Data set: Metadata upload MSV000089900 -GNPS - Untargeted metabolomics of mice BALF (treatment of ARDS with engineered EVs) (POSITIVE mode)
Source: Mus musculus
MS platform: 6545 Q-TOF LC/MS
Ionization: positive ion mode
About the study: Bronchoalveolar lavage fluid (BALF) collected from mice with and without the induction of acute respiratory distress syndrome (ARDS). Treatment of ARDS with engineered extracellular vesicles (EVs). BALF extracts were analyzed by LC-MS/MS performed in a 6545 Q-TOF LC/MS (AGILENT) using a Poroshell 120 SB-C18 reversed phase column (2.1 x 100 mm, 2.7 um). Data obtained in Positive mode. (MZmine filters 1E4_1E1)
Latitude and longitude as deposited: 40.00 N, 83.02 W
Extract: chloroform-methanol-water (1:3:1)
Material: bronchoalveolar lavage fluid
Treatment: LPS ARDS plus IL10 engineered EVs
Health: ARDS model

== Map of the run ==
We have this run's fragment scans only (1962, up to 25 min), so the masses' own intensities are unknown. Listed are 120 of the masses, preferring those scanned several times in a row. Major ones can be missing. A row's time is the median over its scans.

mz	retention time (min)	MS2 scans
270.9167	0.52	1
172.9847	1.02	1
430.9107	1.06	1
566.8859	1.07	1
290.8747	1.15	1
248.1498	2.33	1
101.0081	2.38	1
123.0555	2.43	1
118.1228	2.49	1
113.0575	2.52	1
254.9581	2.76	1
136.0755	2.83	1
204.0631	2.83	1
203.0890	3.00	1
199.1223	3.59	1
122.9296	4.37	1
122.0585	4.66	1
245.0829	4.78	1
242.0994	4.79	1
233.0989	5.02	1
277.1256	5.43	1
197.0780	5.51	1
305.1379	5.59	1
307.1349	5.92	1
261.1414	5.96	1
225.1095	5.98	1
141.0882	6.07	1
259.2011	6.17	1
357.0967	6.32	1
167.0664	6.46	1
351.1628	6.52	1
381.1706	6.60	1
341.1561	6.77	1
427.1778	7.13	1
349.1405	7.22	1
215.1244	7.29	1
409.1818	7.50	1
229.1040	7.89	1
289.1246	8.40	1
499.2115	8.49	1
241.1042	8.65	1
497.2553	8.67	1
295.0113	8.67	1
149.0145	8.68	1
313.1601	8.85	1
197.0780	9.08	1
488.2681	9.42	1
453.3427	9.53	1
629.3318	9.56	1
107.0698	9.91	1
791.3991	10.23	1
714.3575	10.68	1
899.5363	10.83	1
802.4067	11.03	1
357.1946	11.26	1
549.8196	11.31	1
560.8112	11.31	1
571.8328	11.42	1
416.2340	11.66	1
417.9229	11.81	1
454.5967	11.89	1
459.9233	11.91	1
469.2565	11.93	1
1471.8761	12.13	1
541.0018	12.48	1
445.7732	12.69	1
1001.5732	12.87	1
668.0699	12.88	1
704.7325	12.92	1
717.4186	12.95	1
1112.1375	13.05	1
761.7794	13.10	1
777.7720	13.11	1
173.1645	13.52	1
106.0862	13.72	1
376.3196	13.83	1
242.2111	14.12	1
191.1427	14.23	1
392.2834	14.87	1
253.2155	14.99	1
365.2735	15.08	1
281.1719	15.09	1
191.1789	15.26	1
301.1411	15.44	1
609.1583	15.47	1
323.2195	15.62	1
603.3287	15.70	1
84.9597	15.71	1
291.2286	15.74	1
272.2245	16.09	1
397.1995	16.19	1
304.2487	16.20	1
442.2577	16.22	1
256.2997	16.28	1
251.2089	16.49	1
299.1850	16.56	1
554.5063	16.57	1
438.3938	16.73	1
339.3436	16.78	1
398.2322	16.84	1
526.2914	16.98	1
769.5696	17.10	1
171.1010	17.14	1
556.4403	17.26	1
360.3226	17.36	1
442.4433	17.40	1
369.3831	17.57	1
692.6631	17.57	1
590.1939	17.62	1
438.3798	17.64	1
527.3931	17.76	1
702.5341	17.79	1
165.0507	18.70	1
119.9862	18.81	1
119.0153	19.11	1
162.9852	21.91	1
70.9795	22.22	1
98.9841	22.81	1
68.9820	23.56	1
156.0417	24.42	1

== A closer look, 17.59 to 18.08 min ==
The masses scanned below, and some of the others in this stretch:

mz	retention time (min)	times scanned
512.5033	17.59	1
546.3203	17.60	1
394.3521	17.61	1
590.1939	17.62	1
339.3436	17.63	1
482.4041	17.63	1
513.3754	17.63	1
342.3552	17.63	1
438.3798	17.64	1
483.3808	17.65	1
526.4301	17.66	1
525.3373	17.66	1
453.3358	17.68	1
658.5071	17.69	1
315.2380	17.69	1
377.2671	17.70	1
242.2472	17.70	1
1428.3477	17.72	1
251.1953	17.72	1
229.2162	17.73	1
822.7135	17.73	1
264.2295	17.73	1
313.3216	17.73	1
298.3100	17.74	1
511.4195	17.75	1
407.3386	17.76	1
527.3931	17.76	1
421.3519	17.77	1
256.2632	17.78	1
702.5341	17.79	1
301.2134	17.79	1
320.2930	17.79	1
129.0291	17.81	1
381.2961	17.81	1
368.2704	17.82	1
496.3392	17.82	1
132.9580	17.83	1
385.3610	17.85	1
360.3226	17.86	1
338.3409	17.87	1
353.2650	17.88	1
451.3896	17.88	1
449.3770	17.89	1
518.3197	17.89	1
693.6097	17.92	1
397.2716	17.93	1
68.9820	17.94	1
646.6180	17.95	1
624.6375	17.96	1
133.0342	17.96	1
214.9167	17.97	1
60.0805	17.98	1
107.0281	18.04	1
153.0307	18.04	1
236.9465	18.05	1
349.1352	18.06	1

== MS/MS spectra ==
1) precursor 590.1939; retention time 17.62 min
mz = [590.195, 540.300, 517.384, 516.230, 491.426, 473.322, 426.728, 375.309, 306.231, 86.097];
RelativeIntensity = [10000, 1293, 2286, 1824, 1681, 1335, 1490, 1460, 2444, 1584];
Not annotated.

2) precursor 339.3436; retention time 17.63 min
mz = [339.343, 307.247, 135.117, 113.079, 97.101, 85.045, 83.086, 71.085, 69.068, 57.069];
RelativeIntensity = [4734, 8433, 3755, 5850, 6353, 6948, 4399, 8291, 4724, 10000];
Not annotated.

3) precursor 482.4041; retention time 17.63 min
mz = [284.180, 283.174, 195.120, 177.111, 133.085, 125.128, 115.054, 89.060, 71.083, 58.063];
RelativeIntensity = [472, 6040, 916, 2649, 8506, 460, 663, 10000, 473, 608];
Ion C25H56NO7+, likely [M+NH4]+ of C25H52O7; structure open. Confidence 0.80.
Structure candidates for C25H52O7 [M+NH4]+, most likely first: CCCCCCCCCCCCCOCCOCCOCCOCCOCCOCCO, p=13%; CCCCCCCCCCCC(C)OCCOCCOCCOCCOCCOCCO (in silico), p=7%; something else, p=80%
Peaks: 283.174 C12H27O7+; 195.120 C8H19O5+; 115.054 C9H7+

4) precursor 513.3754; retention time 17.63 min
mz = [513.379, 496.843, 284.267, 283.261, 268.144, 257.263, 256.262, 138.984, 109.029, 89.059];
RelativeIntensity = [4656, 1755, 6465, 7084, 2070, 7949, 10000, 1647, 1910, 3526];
Unknown.

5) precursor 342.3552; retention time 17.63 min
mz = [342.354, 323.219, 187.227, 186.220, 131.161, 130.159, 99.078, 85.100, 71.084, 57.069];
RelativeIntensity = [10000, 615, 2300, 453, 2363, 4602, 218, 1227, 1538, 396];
Not annotated.

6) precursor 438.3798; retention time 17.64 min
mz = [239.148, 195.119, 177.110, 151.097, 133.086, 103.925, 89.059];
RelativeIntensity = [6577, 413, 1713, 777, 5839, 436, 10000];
Ion C23H52NO6+, likely [M+NH4]+ of C23H48O6; structure open. Confidence 0.88. Class: Organooxygen compounds.
Structure candidates for C23H48O6 [M+NH4]+, most likely first: 2-[2-[2-[2-(2-tridecoxyethoxy)ethoxy]ethoxy]ethoxy]ethanol, CCCCCCCCCCCCCOCCOCCOCCOCCOCCO, p=20%; CCCCCCCCCCCC(C)OCCOCCOCCOCCOCCO (in silico), p=11%; something else, p=69%
Peaks: 239.148 C10H23O6+; 151.097 C6H15O4+

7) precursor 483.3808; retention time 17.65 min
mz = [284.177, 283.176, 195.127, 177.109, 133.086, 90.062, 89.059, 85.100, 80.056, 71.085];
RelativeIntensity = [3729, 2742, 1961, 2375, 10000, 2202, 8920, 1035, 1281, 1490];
No annotation.

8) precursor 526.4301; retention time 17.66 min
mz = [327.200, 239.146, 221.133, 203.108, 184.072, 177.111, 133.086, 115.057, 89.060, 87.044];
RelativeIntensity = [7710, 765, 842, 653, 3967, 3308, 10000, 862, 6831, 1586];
No confident match or formula.

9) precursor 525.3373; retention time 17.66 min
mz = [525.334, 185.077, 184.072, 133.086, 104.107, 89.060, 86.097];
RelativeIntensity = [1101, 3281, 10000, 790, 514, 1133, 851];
No annotation.

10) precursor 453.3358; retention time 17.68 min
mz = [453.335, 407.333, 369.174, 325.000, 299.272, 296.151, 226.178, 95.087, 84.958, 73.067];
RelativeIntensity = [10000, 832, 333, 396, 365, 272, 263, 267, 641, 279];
No confident match or formula.

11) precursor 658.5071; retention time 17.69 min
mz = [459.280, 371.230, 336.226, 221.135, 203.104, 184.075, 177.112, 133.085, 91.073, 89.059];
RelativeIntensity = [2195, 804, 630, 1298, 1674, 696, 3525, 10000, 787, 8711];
Ion C33H72NO11+, likely [M+NH4]+ of C33H68O11; structure open. Confidence 0.72.
Structure candidates for C33H68O11 [M+NH4]+, most likely first: CCCCCCCCCCCC(C)OCCOCCOCCOCCOCCOCCOCCOCCOCCOCCO, p=18%; C13-Alcohol-10-ethoxylate, CCCCCCCCCCCCCOCCOCCOCCOCCOCCOCCOCCOCCOCCOCCO, p=11%; something else, p=71%
Peaks: 459.280 C20H43O11+; 203.104 C13H15O2+; 184.075 C12H10NO+; 177.112 C8H17O4+; 133.085 C6H13O3+; 89.059 C4H9O2+

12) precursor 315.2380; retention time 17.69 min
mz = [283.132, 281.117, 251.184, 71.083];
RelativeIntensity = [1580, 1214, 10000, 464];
Ranked ion formulas (unconfirmed): C15H31N4O3+ 0.09.

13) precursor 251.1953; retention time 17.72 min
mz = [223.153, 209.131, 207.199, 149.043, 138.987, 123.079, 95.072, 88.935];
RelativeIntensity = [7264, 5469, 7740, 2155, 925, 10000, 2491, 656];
The ion is C14H28NaO2+. Another ion of the same compound would help confirm this.

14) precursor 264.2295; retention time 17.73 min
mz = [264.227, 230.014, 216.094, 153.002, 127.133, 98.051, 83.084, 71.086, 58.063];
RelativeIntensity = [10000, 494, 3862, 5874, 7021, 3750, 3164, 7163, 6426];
The ion is C15H31NNaO+. Another ion of the same compound would help confirm this. Much of the strong signal is not assigned to this ion.

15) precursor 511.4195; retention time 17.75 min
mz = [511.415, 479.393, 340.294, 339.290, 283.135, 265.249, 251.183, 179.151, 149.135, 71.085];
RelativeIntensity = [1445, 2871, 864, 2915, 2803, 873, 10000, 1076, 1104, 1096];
Losses from the precursor: CH4O to 479.393.

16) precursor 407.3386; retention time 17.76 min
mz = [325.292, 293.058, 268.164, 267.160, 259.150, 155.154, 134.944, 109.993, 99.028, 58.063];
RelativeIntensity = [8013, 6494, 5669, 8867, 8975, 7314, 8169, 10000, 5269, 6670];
Unassigned.

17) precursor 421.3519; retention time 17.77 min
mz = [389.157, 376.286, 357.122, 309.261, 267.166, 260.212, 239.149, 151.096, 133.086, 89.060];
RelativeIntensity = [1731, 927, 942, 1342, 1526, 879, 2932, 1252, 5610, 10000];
Ion formula probably C23H49O6+. Confidence 0.61.
Peaks: 239.149 C10H23O6+; 151.096 C6H15O4+

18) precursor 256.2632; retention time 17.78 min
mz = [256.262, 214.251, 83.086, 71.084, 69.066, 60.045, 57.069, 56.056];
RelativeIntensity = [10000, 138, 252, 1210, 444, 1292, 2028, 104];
Ion C16H34NO+, likely [M+H]+ of C16H33NO; structure open. Confidence 0.72.
Peaks: 256.262 C16H34NO+ (precursor); 214.251 C14H32N+ (C2H2O lost); 83.086 C6H11+; 71.084 C5H11+; 60.045 C2H6NO+; 57.069 C4H9+

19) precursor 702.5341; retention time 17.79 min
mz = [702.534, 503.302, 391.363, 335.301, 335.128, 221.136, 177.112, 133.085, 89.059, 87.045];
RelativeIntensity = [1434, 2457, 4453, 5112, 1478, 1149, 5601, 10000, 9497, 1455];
Ion C35H76NO12+, likely [M+NH4]+ of C35H72O12; structure open. Confidence 0.72.
Structure candidates for C35H72O12 [M+NH4]+, most likely first: CCCCCCCCCCCCCOCCOCCOCCOCCOCCOCCOCCOCCOCCOCCOCCO, p=21%; CC(C)CCCCCCCCCCOCCOCCOCCOCCOCCOCCOCCOCCOCCOCCOCCO, p=8%; something else, p=71%
Peaks: 702.534 C35H76NO12+ (precursor); 503.302 C22H47O12+; 221.136 C10H21O5+; 177.112 C8H17O4+; 133.085 C6H13O3+; 89.059 C4H9O2+; 87.045 C4H7O2+

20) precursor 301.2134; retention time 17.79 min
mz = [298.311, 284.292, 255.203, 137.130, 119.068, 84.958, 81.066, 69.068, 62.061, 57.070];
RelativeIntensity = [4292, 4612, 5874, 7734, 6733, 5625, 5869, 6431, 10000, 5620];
No confident match or formula.

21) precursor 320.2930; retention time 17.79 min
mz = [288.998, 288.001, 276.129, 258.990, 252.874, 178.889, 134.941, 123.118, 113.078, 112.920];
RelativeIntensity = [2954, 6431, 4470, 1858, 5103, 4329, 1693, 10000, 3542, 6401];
The ion is C19H39NNaO+. Another ion of the same compound would help confirm this. Much of the strong signal is not assigned to this ion.

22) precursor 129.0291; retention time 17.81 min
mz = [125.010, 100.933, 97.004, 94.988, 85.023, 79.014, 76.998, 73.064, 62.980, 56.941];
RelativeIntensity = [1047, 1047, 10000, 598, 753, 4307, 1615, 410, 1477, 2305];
Reads as inorganic or metal-containing ion. A better scan would help confirm this. Confidence 0.71.

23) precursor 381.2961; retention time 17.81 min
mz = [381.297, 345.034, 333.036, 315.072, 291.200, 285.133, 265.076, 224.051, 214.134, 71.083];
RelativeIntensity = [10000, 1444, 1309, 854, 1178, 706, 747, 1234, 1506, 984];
The ion is C21H42NaO4+. Another ion of the same compound would help confirm this.

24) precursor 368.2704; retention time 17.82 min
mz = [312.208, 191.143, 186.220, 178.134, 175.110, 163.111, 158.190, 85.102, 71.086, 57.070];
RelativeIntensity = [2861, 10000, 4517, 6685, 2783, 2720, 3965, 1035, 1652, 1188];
Losses from the precursor: C4H8 to 312.208. Ranked ion formulas (unconfirmed): C23H34N3O+ 0.09.

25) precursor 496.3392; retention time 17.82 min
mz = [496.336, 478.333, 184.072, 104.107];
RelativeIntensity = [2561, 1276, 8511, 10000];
Level 3: LPC 16:0 | C24H50NO7P | [M+H]+. The spectrum gives chain length, not branching or attachment site.
Peaks: 496.336 C24H51NO7P+ (precursor); 184.072 C5H15NO4P+; 104.107 C5H14NO+

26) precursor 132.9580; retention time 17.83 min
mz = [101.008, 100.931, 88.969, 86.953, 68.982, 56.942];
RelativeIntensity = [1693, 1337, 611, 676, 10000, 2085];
Reads as inorganic or metal-containing ion. Confidence 0.80.

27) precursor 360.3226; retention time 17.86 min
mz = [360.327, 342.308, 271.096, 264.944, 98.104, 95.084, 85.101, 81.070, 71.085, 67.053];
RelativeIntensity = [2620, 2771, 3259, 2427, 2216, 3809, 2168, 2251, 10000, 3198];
Not annotated.

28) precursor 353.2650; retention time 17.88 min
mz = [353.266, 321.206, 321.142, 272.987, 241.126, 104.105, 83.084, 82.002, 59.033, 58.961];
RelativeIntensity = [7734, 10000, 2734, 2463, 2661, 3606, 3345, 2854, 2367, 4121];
Unknown.

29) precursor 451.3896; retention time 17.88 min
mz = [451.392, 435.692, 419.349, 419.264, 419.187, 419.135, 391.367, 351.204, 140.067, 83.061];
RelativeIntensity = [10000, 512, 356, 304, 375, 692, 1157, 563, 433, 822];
Losses from the precursor: C2H4O2 to 391.367.

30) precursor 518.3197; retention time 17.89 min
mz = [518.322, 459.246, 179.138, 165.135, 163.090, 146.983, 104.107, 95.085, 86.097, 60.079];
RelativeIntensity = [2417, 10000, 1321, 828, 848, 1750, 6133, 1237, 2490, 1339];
Comes out with scan 25, and the two masses fit one molecule, C24H50NO7P, as [M+H]+ there and [M+Na]+ here. Likely the lipid LPC 16:0 (C24H50NO7P, [M+Na]+). Confidence 0.87.
Peaks: 518.322 C24H50NNaO7P+ (precursor); 459.246 C21H41NaO7P+ (C3H9N lost); 146.983 C4H4O4P+; 104.107 C5H14NO+; 95.085 C7H11+; 86.097 C5H12N+; 60.079 C3H10N+

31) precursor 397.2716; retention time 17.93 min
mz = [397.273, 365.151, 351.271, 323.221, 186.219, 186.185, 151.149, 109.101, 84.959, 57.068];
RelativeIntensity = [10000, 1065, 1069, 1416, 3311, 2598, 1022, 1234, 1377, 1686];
Ion formula probably C21H42KO4+. Another ion of the same compound would help confirm this.

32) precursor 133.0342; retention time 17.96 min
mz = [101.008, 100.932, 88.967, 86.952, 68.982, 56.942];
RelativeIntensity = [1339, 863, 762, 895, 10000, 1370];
Likely magnesium adduct ion: MgC3H9O4+. Confidence 0.74.

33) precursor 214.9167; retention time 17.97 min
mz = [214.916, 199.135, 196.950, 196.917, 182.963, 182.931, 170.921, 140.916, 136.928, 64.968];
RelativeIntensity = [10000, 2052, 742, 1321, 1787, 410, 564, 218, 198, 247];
Reads as inorganic or metal-containing ion. A better scan would help confirm this. Confidence 0.73.

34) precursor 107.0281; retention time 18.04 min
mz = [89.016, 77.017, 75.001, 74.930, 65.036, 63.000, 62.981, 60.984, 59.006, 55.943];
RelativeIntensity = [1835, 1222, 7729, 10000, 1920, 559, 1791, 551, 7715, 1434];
Losses from the precursor: H2O to 89.016, CH2O to 77.017, CH4O to 75.001.

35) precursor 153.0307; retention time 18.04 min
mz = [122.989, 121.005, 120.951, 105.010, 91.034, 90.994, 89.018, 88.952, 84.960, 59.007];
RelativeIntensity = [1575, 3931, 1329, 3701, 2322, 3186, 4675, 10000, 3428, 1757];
Ion formula probably C4H10O4P+. Much of the strong signal is not assigned to this ion.

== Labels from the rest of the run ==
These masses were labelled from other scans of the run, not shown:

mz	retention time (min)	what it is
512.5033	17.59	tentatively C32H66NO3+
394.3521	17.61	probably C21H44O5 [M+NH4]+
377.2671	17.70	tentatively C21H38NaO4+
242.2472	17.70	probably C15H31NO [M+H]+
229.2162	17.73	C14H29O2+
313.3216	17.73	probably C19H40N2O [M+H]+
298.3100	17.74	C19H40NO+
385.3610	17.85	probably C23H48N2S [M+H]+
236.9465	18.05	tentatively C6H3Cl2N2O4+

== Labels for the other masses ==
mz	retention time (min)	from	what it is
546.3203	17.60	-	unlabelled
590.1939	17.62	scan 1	unlabelled
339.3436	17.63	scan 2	unlabelled
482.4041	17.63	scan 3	probably C25H52O7 [M+NH4]+
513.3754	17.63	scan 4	unlabelled
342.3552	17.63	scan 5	unlabelled
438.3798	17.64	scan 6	probably C23H48O6 [M+NH4]+
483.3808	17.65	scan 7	unlabelled
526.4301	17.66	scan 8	unlabelled
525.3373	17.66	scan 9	unlabelled
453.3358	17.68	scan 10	unlabelled
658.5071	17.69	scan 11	probably C33H68O11 [M+NH4]+
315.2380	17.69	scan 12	unlabelled
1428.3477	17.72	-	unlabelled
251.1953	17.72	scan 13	probably C14H28NaO2+
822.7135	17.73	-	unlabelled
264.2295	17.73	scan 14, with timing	probably [M+Na]+ of the molecule that gives 242.2472 (C15H31NO)
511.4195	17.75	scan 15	unlabelled
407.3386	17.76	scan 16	unlabelled
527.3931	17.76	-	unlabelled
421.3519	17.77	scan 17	tentatively C23H49O6+
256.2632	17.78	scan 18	probably C16H33NO [M+H]+
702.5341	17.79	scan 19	probably C35H72O12 [M+NH4]+
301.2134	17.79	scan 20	unlabelled
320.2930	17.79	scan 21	probably C19H39NNaO+ (the spectrum may be mixed)
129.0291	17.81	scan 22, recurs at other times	probably an inorganic or metal-containing ion (perhaps background, or a peak's tail)
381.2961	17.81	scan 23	probably C21H42NaO4+
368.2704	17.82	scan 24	unlabelled
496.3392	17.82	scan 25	LPC 16:0, C24H50NO7P [M+H]+
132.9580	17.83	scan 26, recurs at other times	probably an inorganic or metal-containing ion (perhaps background, or a peak's tail)
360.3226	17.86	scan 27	unlabelled
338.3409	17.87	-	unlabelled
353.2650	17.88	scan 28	unlabelled
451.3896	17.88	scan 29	unlabelled
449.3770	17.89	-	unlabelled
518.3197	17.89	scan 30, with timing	probably [M+Na]+ of the molecule that gives 496.3392 (LPC 16:0)
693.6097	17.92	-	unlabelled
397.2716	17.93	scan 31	tentatively C21H42KO4+
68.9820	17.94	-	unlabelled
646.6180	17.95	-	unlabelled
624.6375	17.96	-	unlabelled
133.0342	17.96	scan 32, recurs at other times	probably a magnesium adduct ion (perhaps background, or a peak's tail)
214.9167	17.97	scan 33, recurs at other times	probably an inorganic or metal-containing ion (perhaps background, or a peak's tail)
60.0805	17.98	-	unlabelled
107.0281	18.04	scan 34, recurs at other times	unlabelled (perhaps background, or a peak's tail)
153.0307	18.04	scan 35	tentatively C4H10O4P+ (the spectrum may be mixed)
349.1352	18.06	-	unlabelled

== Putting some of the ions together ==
- At 17.70 min, 2 masses probably come from one molecule, C15H31NO: 242.2472 [M+H]+ and 264.2295 [M+Na]+.
- At 17.82 min, 2 masses probably come from one molecule, LPC 16:0 (C24H50NO7P): 496.3392 [M+H]+ and 518.3197 [M+Na]+.